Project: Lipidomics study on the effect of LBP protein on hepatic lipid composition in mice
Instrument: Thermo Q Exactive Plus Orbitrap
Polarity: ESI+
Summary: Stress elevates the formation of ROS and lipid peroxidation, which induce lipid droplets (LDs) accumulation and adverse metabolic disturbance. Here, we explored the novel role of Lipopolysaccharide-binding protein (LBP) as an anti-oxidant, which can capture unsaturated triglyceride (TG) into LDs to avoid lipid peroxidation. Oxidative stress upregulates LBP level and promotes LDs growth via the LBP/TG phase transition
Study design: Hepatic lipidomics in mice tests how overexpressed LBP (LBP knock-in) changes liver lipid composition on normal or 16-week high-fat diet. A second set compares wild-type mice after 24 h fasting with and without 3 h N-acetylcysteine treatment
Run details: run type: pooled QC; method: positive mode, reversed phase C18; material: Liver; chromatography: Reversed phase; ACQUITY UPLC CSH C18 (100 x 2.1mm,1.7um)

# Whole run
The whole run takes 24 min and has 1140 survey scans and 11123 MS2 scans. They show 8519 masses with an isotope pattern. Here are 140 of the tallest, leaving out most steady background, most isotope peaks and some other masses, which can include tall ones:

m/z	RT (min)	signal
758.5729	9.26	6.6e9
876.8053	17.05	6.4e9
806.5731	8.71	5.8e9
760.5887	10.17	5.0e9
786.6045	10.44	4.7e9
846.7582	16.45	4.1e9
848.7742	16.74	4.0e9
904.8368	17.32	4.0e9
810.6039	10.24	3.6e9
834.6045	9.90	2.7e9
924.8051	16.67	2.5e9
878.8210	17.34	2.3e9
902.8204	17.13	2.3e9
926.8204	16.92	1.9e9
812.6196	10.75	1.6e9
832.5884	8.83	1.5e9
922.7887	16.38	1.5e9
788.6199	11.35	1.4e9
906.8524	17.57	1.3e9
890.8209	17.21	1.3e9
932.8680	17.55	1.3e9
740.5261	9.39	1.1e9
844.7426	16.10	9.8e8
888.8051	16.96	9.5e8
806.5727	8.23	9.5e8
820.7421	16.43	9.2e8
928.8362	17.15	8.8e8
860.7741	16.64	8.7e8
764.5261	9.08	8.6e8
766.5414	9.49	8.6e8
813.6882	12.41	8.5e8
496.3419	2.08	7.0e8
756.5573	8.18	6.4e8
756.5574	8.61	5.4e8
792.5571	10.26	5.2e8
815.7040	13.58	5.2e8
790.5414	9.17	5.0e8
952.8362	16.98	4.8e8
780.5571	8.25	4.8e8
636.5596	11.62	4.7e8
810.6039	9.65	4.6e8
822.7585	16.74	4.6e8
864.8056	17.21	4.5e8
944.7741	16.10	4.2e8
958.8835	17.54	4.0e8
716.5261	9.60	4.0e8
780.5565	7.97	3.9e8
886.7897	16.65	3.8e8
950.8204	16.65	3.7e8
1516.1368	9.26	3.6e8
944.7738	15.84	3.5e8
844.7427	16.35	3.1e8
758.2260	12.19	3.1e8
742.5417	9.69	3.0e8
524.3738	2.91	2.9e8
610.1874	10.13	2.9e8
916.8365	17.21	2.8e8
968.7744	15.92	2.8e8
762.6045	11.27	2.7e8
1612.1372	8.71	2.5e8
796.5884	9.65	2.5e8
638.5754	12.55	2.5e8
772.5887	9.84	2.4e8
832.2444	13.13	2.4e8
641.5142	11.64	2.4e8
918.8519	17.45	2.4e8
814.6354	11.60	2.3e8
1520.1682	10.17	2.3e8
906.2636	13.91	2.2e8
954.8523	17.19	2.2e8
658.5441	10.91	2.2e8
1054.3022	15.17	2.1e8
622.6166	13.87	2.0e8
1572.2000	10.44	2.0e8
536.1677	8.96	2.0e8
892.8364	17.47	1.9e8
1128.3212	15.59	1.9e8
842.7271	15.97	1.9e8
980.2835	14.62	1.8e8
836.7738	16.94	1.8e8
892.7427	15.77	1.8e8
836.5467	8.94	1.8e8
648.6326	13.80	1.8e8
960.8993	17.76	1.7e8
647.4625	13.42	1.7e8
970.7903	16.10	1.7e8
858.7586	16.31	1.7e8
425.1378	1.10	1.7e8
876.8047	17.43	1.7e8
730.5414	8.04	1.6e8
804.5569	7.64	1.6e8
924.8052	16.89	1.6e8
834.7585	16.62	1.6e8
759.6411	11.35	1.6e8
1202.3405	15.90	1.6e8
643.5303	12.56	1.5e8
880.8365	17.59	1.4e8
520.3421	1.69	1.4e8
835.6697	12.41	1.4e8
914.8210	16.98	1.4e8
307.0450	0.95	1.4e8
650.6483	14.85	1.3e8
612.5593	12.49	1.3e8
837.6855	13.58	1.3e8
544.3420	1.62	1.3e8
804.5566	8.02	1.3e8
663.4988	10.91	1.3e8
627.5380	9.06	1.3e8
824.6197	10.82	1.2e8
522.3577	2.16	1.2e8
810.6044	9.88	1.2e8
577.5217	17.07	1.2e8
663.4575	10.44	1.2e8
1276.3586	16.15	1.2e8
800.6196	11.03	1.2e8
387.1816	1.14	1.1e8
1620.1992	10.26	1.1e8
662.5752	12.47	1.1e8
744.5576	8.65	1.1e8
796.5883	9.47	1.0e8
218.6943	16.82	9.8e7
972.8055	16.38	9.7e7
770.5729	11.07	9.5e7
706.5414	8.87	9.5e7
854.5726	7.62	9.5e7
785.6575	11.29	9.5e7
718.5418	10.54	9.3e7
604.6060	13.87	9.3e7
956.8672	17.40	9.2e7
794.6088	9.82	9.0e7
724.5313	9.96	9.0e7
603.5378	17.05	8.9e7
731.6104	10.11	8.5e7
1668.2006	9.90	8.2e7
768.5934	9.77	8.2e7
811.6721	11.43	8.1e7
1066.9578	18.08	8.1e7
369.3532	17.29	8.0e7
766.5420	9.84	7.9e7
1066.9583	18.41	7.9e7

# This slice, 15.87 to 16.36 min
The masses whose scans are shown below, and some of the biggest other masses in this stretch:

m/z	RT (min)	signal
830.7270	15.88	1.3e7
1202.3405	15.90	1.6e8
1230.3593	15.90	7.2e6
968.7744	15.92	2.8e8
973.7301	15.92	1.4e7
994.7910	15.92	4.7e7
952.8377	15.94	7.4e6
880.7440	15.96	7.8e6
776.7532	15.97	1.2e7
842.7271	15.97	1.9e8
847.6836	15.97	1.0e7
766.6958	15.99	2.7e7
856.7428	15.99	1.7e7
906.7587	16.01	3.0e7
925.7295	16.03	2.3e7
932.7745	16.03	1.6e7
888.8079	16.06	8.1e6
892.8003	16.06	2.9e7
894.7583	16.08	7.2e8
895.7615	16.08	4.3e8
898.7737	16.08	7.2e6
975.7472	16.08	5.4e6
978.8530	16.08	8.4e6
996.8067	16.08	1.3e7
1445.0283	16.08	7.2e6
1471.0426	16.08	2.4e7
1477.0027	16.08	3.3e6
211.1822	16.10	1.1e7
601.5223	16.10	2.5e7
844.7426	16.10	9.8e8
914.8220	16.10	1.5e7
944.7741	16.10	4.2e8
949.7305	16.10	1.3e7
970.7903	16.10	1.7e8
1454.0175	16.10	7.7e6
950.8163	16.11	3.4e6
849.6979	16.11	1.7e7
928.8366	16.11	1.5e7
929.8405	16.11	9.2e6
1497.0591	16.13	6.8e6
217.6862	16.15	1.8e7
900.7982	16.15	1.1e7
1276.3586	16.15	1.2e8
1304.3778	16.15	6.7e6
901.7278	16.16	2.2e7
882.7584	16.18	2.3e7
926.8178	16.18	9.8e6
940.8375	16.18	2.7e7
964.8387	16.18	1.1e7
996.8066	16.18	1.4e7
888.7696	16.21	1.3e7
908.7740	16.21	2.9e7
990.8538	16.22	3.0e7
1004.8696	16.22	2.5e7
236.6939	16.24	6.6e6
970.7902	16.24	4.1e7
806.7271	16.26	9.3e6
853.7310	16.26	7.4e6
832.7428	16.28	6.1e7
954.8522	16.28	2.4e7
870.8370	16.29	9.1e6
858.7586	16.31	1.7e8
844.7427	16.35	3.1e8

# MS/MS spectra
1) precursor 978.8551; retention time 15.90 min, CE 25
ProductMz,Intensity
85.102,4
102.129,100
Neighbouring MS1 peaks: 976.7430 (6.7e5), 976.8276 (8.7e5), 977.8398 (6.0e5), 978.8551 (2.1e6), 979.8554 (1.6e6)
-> Best ion formula, uncertain: C63H112NO6+. Confidence 0.84.
Annotated peaks: m/z 85.102 C6H13+

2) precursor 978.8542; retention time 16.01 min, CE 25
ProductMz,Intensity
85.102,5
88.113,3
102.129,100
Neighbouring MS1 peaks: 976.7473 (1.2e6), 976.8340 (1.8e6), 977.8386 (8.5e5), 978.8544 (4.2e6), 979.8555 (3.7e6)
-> Best ion formula, uncertain: C63H112NO6+. Confidence 0.84.
Annotated peaks: m/z 85.102 C6H13+

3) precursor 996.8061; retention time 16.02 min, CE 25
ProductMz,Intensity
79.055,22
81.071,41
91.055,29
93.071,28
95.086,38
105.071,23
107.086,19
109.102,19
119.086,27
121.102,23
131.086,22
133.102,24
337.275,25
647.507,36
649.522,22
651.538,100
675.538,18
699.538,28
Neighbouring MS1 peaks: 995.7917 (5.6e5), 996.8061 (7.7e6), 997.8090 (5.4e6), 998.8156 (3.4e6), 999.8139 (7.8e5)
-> triacylglycerol; TG 62:12; C65H102O6; [M+NH4]+. Sum composition; the individual chains are not resolved.
Annotated peaks: m/z 699.538 C47H71O4+; m/z 675.538 C45H71O4+; m/z 651.538 C43H71O4+; m/z 649.522 C43H69O4+; m/z 647.507 C43H67O4+; m/z 133.102 C10H13+; m/z 131.086 C10H11+; m/z 121.102 C9H13+; m/z 119.086 C9H11+; m/z 109.102 C8H13+; m/z 107.086 C8H11+; m/z 105.071 C8H9+; m/z 95.086 C7H11+; m/z 93.071 C7H9+; m/z 91.055 C7H7+; m/z 81.071 C6H9+; m/z 79.055 C6H7+

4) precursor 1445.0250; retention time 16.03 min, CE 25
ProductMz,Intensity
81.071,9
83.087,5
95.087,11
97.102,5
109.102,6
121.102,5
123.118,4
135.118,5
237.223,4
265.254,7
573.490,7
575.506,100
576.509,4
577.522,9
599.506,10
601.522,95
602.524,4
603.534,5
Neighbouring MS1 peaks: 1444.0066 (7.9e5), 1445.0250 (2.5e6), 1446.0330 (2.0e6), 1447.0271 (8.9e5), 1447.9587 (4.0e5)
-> Ion formula C79H148NO17P2+; adduct and structure open. Much of the strong signal is not assigned to this ion.

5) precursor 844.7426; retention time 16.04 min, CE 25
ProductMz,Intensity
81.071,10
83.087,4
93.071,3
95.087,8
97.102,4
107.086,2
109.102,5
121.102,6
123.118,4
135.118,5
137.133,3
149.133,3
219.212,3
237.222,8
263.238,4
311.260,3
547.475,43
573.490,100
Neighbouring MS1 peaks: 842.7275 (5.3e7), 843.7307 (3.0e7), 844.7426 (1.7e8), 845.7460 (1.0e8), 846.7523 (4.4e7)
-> [M+NH4]+ of TG 50:4, C53H94O6 (rule-based lipid annotation). Sum composition; the individual chains are not resolved.
Annotated peaks: m/z 573.490 C37H65O4+; m/z 547.475 C35H63O4+; m/z 263.238 C18H31O+; m/z 237.222 C16H29O+; m/z 135.118 C10H15+; m/z 123.118 C9H15+; m/z 121.102 C9H13+; m/z 109.102 C8H13+; m/z 95.087 C7H11+; m/z 83.087 C6H11+; m/z 81.071 C6H9+

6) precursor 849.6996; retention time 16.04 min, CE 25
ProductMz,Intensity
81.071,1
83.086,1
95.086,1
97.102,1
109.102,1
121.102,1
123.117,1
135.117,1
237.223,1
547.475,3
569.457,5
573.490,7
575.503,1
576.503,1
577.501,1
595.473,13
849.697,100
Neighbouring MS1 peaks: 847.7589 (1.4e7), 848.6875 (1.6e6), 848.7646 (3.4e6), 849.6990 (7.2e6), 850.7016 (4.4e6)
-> Appears at about the same time as scan 5, and the two masses fit one molecule, C53H94O6, as [M+NH4]+ there and [M+Na]+ here. So this ion is probably C53H94NaO6+.
Annotated peaks: m/z 849.697 precursor; m/z 595.473 C37H64NaO4+; m/z 569.457 C35H62NaO4+; m/z 237.223 C16H29O+; m/z 135.117 C10H15+; m/z 123.117 C9H15+; m/z 121.102 C9H13+; m/z 109.102 C8H13+; m/z 97.102 C7H13+; m/z 95.086 C7H11+; m/z 83.086 C6H11+; m/z 81.071 C6H9+

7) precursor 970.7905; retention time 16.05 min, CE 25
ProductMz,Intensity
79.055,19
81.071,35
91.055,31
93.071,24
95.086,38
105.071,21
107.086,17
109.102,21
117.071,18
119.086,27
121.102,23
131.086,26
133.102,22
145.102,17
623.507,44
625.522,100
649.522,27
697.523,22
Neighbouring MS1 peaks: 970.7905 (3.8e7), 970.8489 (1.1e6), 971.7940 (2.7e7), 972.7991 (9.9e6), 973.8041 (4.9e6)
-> Lipid: TG 60:11 (C63H100O6, [M+NH4]+). Only the total of carbons and double bonds is known.
Annotated peaks: m/z 697.523 C47H69O4+; m/z 649.522 C43H69O4+; m/z 625.522 C41H69O4+; m/z 623.507 C41H67O4+; m/z 145.102 C11H13+; m/z 133.102 C10H13+; m/z 131.086 C10H11+; m/z 121.102 C9H13+; m/z 119.086 C9H11+; m/z 117.071 C9H9+; m/z 109.102 C8H13+; m/z 107.086 C8H11+; m/z 105.071 C8H9+; m/z 95.086 C7H11+; m/z 93.071 C7H9+; m/z 91.055 C7H7+; m/z 81.071 C6H9+; m/z 79.055 C6H7+

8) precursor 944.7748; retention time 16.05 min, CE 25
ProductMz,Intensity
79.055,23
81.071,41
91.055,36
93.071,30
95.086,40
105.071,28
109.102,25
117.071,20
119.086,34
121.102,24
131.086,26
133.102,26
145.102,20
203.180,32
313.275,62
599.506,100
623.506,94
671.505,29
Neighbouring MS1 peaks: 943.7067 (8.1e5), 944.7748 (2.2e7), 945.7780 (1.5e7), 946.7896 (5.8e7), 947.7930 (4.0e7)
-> Lipid: TG 58:10 (C61H98O6, [M+NH4]+).
Annotated peaks: m/z 623.506 C41H67O4+; m/z 599.506 C39H67O4+; m/z 203.180 C15H23+; m/z 145.102 C11H13+; m/z 133.102 C10H13+; m/z 131.086 C10H11+; m/z 121.102 C9H13+; m/z 119.086 C9H11+; m/z 117.071 C9H9+; m/z 109.102 C8H13+; m/z 105.071 C8H9+; m/z 95.086 C7H11+; m/z 93.071 C7H9+; m/z 91.055 C7H7+; m/z 81.071 C6H9+; m/z 79.055 C6H7+

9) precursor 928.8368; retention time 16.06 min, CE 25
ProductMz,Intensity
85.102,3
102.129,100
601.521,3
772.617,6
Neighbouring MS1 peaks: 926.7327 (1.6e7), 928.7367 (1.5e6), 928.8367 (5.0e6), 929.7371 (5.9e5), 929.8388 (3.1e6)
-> Best ion formula, uncertain: C59H110NO6+. A better scan would help confirm this. Confidence 0.72.

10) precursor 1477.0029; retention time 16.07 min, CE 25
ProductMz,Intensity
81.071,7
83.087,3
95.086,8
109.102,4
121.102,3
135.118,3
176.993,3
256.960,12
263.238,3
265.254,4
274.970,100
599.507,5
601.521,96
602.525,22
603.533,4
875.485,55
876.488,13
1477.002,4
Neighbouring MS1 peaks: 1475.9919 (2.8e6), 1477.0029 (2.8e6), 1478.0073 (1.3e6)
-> Best ion formula, uncertain: C81H146NaO17P2+. What was isolated is the M+1 isotope of that ion.

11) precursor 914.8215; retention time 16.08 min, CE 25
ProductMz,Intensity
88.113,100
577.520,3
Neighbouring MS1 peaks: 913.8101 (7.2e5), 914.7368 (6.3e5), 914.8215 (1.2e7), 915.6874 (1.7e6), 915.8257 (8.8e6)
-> Ion formula C58H108NO6+; adduct and structure open. Confidence 0.91. Class: Glycerolipids.

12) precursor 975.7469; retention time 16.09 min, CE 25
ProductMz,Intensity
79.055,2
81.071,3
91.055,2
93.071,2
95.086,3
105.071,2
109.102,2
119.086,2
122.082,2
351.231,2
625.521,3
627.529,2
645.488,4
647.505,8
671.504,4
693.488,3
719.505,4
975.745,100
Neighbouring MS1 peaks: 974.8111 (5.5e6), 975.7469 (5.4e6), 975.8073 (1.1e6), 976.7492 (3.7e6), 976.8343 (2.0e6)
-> Elutes with scan 7, and the two masses fit one molecule, C63H100O6, as [M+NH4]+ there and [M+Na]+ here. The ion is then C63H100NaO6+.
Annotated peaks: m/z 975.745 precursor; m/z 719.505 C47H68NaO4+; m/z 647.505 C41H68NaO4+; m/z 625.521 C39H70NaO4+; m/z 119.086 C9H11+; m/z 109.102 C8H13+; m/z 105.071 C8H9+; m/z 95.086 C7H11+; m/z 93.071 C7H9+; m/z 91.055 C7H7+; m/z 81.071 C6H9+; m/z 79.055 C6H7+

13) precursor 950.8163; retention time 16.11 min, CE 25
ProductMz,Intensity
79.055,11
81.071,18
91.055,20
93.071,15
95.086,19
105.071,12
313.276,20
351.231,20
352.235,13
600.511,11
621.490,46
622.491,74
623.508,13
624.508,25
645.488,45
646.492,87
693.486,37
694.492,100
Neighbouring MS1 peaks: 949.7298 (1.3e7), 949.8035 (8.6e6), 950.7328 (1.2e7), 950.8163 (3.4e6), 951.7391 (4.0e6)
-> Best ion formula, uncertain: C59H109NNaO6+. Another ion of the same compound would help confirm this. The spectrum may be mixed.

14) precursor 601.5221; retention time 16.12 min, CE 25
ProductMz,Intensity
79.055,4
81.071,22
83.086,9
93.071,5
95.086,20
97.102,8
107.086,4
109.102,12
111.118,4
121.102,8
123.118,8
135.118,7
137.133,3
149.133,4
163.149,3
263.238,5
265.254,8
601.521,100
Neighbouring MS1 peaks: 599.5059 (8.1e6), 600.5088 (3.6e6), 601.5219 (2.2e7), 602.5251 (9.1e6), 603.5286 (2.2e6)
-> Ion C39H69O4+, likely [M+H-H2O]+ of C39H70O5; structure open. Confidence 0.95.
Annotated peaks: m/z 601.521 precursor; m/z 265.254 C18H33O+; m/z 163.149 C12H19+; m/z 149.133 C11H17+; m/z 137.133 C10H17+; m/z 135.118 C10H15+; m/z 123.118 C9H15+; m/z 121.102 C9H13+; m/z 111.118 C8H15+; m/z 109.102 C8H13+; m/z 107.086 C8H11+; m/z 97.102 C7H13+; m/z 95.086 C7H11+; m/z 93.071 C7H9+; m/z 83.086 C6H11+; m/z 81.071 C6H9+; m/z 79.055 C6H7+

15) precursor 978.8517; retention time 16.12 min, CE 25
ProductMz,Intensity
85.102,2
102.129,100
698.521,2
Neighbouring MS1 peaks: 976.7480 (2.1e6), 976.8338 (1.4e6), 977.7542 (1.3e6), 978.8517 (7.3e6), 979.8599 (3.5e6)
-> Best ion formula, uncertain: C63H112NO6+. Confidence 0.84.

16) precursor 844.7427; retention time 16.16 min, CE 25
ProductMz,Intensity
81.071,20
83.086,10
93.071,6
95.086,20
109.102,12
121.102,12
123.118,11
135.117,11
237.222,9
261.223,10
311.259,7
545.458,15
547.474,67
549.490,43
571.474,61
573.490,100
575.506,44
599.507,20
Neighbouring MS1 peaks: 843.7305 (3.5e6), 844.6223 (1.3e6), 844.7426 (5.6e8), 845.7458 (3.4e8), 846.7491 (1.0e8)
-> triacylglycerol; TG 50:4; C53H94O6; [M+NH4]+. Sum composition; the individual chains are not resolved.
Annotated peaks: m/z 599.507 C39H67O4+; m/z 261.223 C18H29O+; m/z 237.222 C16H29O+; m/z 135.117 C10H15+; m/z 123.118 C9H15+; m/z 121.102 C9H13+; m/z 109.102 C8H13+; m/z 95.086 C7H11+; m/z 93.071 C7H9+; m/z 83.086 C6H11+; m/z 81.071 C6H9+

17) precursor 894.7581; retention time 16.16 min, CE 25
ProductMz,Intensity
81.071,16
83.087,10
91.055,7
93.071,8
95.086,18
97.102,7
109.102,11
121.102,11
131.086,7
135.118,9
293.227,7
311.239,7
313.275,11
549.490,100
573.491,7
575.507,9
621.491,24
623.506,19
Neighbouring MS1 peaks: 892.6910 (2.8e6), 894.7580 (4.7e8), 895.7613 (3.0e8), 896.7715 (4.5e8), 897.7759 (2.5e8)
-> triacylglycerol; TG 54:7; C57H96O6; [M+NH4]+.
Annotated peaks: m/z 623.506 C41H67O4+; m/z 621.491 C41H65O4+; m/z 575.507 C37H67O4+; m/z 573.491 C37H65O4+; m/z 313.275 C19H37O3+; m/z 311.239 C22H31O+; m/z 135.118 C10H15+; m/z 131.086 C10H11+; m/z 121.102 C9H13+; m/z 109.102 C8H13+; m/z 97.102 C7H13+; m/z 95.086 C7H11+; m/z 93.071 C7H9+; m/z 91.055 C7H7+; m/z 83.087 C6H11+; m/z 81.071 C6H9+

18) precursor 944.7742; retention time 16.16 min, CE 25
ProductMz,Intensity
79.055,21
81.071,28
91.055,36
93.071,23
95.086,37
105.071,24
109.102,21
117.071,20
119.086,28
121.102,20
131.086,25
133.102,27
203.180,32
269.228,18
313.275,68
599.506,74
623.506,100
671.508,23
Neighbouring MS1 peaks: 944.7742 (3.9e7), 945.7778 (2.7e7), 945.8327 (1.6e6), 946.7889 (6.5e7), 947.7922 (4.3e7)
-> [M+NH4]+ of TG 58:10, C61H98O6 (rule-based lipid annotation).
Annotated peaks: m/z 671.508 C45H67O4+; m/z 623.506 C41H67O4+; m/z 599.506 C39H67O4+; m/z 269.228 C20H29+; m/z 203.180 C15H23+; m/z 133.102 C10H13+; m/z 131.086 C10H11+; m/z 121.102 C9H13+; m/z 119.086 C9H11+; m/z 117.071 C9H9+; m/z 109.102 C8H13+; m/z 105.071 C8H9+; m/z 95.086 C7H11+; m/z 93.071 C7H9+; m/z 91.055 C7H7+; m/z 81.071 C6H9+; m/z 79.055 C6H7+

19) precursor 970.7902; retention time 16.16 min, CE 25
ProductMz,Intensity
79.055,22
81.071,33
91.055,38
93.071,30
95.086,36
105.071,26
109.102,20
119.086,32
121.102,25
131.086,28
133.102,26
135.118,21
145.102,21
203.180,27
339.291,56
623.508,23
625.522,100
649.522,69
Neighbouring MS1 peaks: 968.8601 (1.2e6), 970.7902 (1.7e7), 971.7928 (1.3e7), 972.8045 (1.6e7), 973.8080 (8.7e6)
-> Lipid: TG 60:11 (C63H100O6, [M+NH4]+).
Annotated peaks: m/z 649.522 C43H69O4+; m/z 625.522 C41H69O4+; m/z 623.508 C41H67O4+; m/z 203.180 C15H23+; m/z 145.102 C11H13+; m/z 135.118 C10H15+; m/z 133.102 C10H13+; m/z 131.086 C10H11+; m/z 121.102 C9H13+; m/z 119.086 C9H11+; m/z 109.102 C8H13+; m/z 105.071 C8H9+; m/z 95.086 C7H11+; m/z 93.071 C7H9+; m/z 91.055 C7H7+; m/z 81.071 C6H9+; m/z 79.055 C6H7+

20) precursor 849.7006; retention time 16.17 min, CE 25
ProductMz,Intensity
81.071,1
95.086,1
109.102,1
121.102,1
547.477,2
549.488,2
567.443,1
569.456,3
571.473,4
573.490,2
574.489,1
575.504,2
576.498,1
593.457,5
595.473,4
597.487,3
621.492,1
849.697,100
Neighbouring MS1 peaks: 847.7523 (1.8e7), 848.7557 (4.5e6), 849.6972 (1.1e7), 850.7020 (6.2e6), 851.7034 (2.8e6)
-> Comes out with scan 5, and together they fit one molecule, C53H94O6, as [M+NH4]+ there and [M+Na]+ here. So this ion is probably C53H94NaO6+.
Annotated peaks: m/z 849.697 precursor; m/z 621.492 C39H66NaO4+; m/z 595.473 C37H64NaO4+; m/z 593.457 C37H62NaO4+; m/z 575.504 C35H68NaO4+; m/z 573.490 C35H66NaO4+; m/z 571.473 C35H64NaO4+; m/z 567.443 C35H60NaO4+; m/z 549.488 C33H66NaO4+; m/z 547.477 C35H63O4+; m/z 121.102 C9H13+; m/z 109.102 C8H13+; m/z 95.086 C7H11+; m/z 81.071 C6H9+

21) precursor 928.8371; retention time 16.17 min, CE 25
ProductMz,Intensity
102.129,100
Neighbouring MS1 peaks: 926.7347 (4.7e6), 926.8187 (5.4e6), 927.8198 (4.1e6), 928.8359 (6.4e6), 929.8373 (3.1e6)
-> Best ion formula, uncertain: C59H110NO6+. Confidence 0.73.

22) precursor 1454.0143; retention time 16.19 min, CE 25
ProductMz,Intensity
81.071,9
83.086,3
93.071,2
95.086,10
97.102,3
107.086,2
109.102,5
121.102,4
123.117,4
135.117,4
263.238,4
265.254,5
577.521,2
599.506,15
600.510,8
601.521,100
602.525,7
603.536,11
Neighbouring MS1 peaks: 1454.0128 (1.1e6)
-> Ion formula C81H147O17P2+; adduct and structure open. Much of the strong signal is not assigned to this ion.

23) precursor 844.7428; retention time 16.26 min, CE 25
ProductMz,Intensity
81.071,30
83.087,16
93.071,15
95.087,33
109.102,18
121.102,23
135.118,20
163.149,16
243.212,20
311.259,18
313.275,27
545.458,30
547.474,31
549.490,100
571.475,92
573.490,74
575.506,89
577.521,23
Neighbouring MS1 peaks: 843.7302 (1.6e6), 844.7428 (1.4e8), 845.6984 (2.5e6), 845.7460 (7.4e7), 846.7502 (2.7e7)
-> Lipid: TG 50:4 (C53H94O6, [M+NH4]+).
Annotated peaks: m/z 571.475 C37H63O4+; m/z 549.490 C35H65O4+; m/z 243.212 C18H27+; m/z 163.149 C12H19+; m/z 135.118 C10H15+; m/z 121.102 C9H13+; m/z 109.102 C8H13+; m/z 95.087 C7H11+; m/z 93.071 C7H9+; m/z 83.087 C6H11+; m/z 81.071 C6H9+

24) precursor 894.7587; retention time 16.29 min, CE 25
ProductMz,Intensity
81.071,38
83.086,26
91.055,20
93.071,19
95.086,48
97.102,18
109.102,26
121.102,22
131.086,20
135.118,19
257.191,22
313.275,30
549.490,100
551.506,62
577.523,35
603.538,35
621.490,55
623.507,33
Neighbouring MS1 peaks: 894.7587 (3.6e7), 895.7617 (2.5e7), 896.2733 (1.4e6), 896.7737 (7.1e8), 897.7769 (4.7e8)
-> Lipid: TG 54:7 (C57H96O6, [M+NH4]+). Only the total of carbons and double bonds is known.
Annotated peaks: m/z 623.507 C41H67O4+; m/z 603.538 C39H71O4+; m/z 577.523 C37H69O4+; m/z 551.506 C35H67O4+; m/z 549.490 C35H65O4+; m/z 257.191 C18H25O+; m/z 135.118 C10H15+; m/z 131.086 C10H11+; m/z 121.102 C9H13+; m/z 109.102 C8H13+; m/z 97.102 C7H13+; m/z 95.086 C7H11+; m/z 93.071 C7H9+; m/z 91.055 C7H7+; m/z 83.086 C6H11+; m/z 81.071 C6H9+

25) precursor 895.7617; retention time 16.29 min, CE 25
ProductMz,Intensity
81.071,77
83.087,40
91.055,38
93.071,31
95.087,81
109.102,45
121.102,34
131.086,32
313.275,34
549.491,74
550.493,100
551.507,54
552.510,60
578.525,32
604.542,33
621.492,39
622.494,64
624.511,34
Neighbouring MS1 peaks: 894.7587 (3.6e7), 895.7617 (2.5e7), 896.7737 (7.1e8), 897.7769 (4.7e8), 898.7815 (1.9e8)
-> Ion formula C57H100NO6+; adduct and structure open. Confidence 0.96. Class: Glycerolipids. What was isolated is the M+1 isotope of that ion.

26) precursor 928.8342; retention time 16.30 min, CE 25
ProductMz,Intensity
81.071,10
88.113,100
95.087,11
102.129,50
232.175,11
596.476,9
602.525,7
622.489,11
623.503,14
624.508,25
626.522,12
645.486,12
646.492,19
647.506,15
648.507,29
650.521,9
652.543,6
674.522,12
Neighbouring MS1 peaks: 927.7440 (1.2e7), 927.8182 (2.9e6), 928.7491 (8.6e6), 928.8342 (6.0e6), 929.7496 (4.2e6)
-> Best ion formula, uncertain: C59H110NO6+. A better scan would help confirm this. Confidence 0.74. The spectrum may be mixed.
Annotated peaks: m/z 95.087 C7H11+; m/z 81.071 C6H9+

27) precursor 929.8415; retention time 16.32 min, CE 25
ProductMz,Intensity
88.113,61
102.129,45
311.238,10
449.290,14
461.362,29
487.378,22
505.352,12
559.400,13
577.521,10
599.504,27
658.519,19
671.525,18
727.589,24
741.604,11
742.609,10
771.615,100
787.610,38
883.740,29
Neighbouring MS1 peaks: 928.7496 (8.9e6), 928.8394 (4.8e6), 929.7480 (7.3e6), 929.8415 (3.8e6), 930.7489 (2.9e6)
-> Best ion formula, uncertain: C59H110NO6+. What was isolated is the M+1 isotope of that ion. The spectrum may be mixed.

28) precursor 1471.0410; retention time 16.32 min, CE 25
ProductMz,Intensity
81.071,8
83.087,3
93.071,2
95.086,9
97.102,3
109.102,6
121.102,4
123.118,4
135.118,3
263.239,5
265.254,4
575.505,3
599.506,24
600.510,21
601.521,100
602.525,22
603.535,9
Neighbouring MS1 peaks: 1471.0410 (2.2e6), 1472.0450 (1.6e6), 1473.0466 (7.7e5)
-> Ion formula C81H150NO17P2+; adduct and structure open. Much of the strong signal is not assigned to this ion.

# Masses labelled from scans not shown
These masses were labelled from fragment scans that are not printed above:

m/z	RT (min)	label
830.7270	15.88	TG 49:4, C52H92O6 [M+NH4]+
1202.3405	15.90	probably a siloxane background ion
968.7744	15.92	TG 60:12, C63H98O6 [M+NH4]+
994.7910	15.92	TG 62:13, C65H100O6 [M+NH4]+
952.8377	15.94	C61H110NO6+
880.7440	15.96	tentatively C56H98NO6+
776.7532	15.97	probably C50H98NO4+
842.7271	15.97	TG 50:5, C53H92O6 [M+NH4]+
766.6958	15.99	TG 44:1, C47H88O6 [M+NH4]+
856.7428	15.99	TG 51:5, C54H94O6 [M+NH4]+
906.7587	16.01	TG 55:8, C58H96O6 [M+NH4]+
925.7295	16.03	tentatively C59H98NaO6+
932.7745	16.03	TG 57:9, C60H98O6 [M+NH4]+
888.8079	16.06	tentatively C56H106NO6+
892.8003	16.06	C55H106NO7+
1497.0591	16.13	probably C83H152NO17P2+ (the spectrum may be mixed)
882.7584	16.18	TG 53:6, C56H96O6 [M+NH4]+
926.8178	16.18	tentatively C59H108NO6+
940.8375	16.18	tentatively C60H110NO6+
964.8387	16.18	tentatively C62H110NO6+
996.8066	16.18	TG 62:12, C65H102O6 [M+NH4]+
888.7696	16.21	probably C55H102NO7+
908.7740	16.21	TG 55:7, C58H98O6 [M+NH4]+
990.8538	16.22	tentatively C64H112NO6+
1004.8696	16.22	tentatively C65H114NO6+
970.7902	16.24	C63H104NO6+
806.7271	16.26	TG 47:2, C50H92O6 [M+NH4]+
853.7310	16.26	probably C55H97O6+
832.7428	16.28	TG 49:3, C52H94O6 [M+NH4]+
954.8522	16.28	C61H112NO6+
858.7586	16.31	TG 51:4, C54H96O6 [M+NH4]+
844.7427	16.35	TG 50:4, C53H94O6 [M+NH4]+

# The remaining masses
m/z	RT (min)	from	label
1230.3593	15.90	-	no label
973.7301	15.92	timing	probably [M+Na]+ of the molecule that gives 968.7744 (TG 60:12)
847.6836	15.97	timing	probably [M+Na]+ of the molecule that gives 842.7271 (TG 50:5)
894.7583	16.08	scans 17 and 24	TG 54:7, C57H96O6 [M+NH4]+
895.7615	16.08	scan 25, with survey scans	probably an isotope peak of 894.7583
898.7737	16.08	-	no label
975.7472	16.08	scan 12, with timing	probably [M+Na]+ of the molecule that gives 970.7903 (TG 60:11)
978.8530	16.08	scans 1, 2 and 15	tentatively C63H112NO6+
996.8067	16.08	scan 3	TG 62:12, C65H102O6 [M+NH4]+
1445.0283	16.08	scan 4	probably C79H148NO17P2+ (the spectrum may be mixed)
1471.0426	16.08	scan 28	probably C81H150NO17P2+ (the spectrum may be mixed)
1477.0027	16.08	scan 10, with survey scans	probably an isotope peak of 1475.9974
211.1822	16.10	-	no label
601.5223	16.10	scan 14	probably C39H70O5 [M+H-H2O]+
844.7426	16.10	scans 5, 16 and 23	TG 50:4, C53H94O6 [M+NH4]+
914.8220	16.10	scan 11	C58H108NO6+
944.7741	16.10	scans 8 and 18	TG 58:10, C61H98O6 [M+NH4]+
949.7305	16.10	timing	probably [M+Na]+ of the molecule that gives 944.7741 (TG 58:10)
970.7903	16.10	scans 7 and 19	TG 60:11, C63H100O6 [M+NH4]+
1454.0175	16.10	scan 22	probably C81H147O17P2+ (the spectrum may be mixed)
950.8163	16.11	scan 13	tentatively C59H109NNaO6+ (the spectrum may be mixed)
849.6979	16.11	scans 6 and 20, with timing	probably [M+Na]+ of the molecule that gives 844.7426 (TG 50:4)
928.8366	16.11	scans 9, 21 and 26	tentatively C59H110NO6+
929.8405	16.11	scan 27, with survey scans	probably an isotope peak of 928.8366
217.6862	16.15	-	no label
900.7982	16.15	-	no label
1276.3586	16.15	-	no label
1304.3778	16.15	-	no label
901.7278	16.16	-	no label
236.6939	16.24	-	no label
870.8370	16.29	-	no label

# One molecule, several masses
- At 15.92 min, 2 masses probably come from one molecule, TG 60:12 (C63H98O6): 968.7744 [M+NH4]+ and 973.7301 [M+Na]+.
- At 15.97 min, 2 masses probably come from one molecule, TG 50:5 (C53H92O6): 842.7271 [M+NH4]+ and 847.6836 [M+Na]+.
- At 16.10 min, 2 masses probably come from one molecule, TG 50:4 (C53H94O6): 844.7426 [M+NH4]+ and 849.6979 [M+Na]+.
- At 16.10 min, 2 masses probably come from one molecule, TG 58:10 (C61H98O6): 944.7741 [M+NH4]+ and 949.7305 [M+Na]+.
- At 16.10 min, 2 masses probably come from one molecule, TG 60:11 (C63H100O6): 970.7903 [M+NH4]+ and 975.7472 [M+Na]+.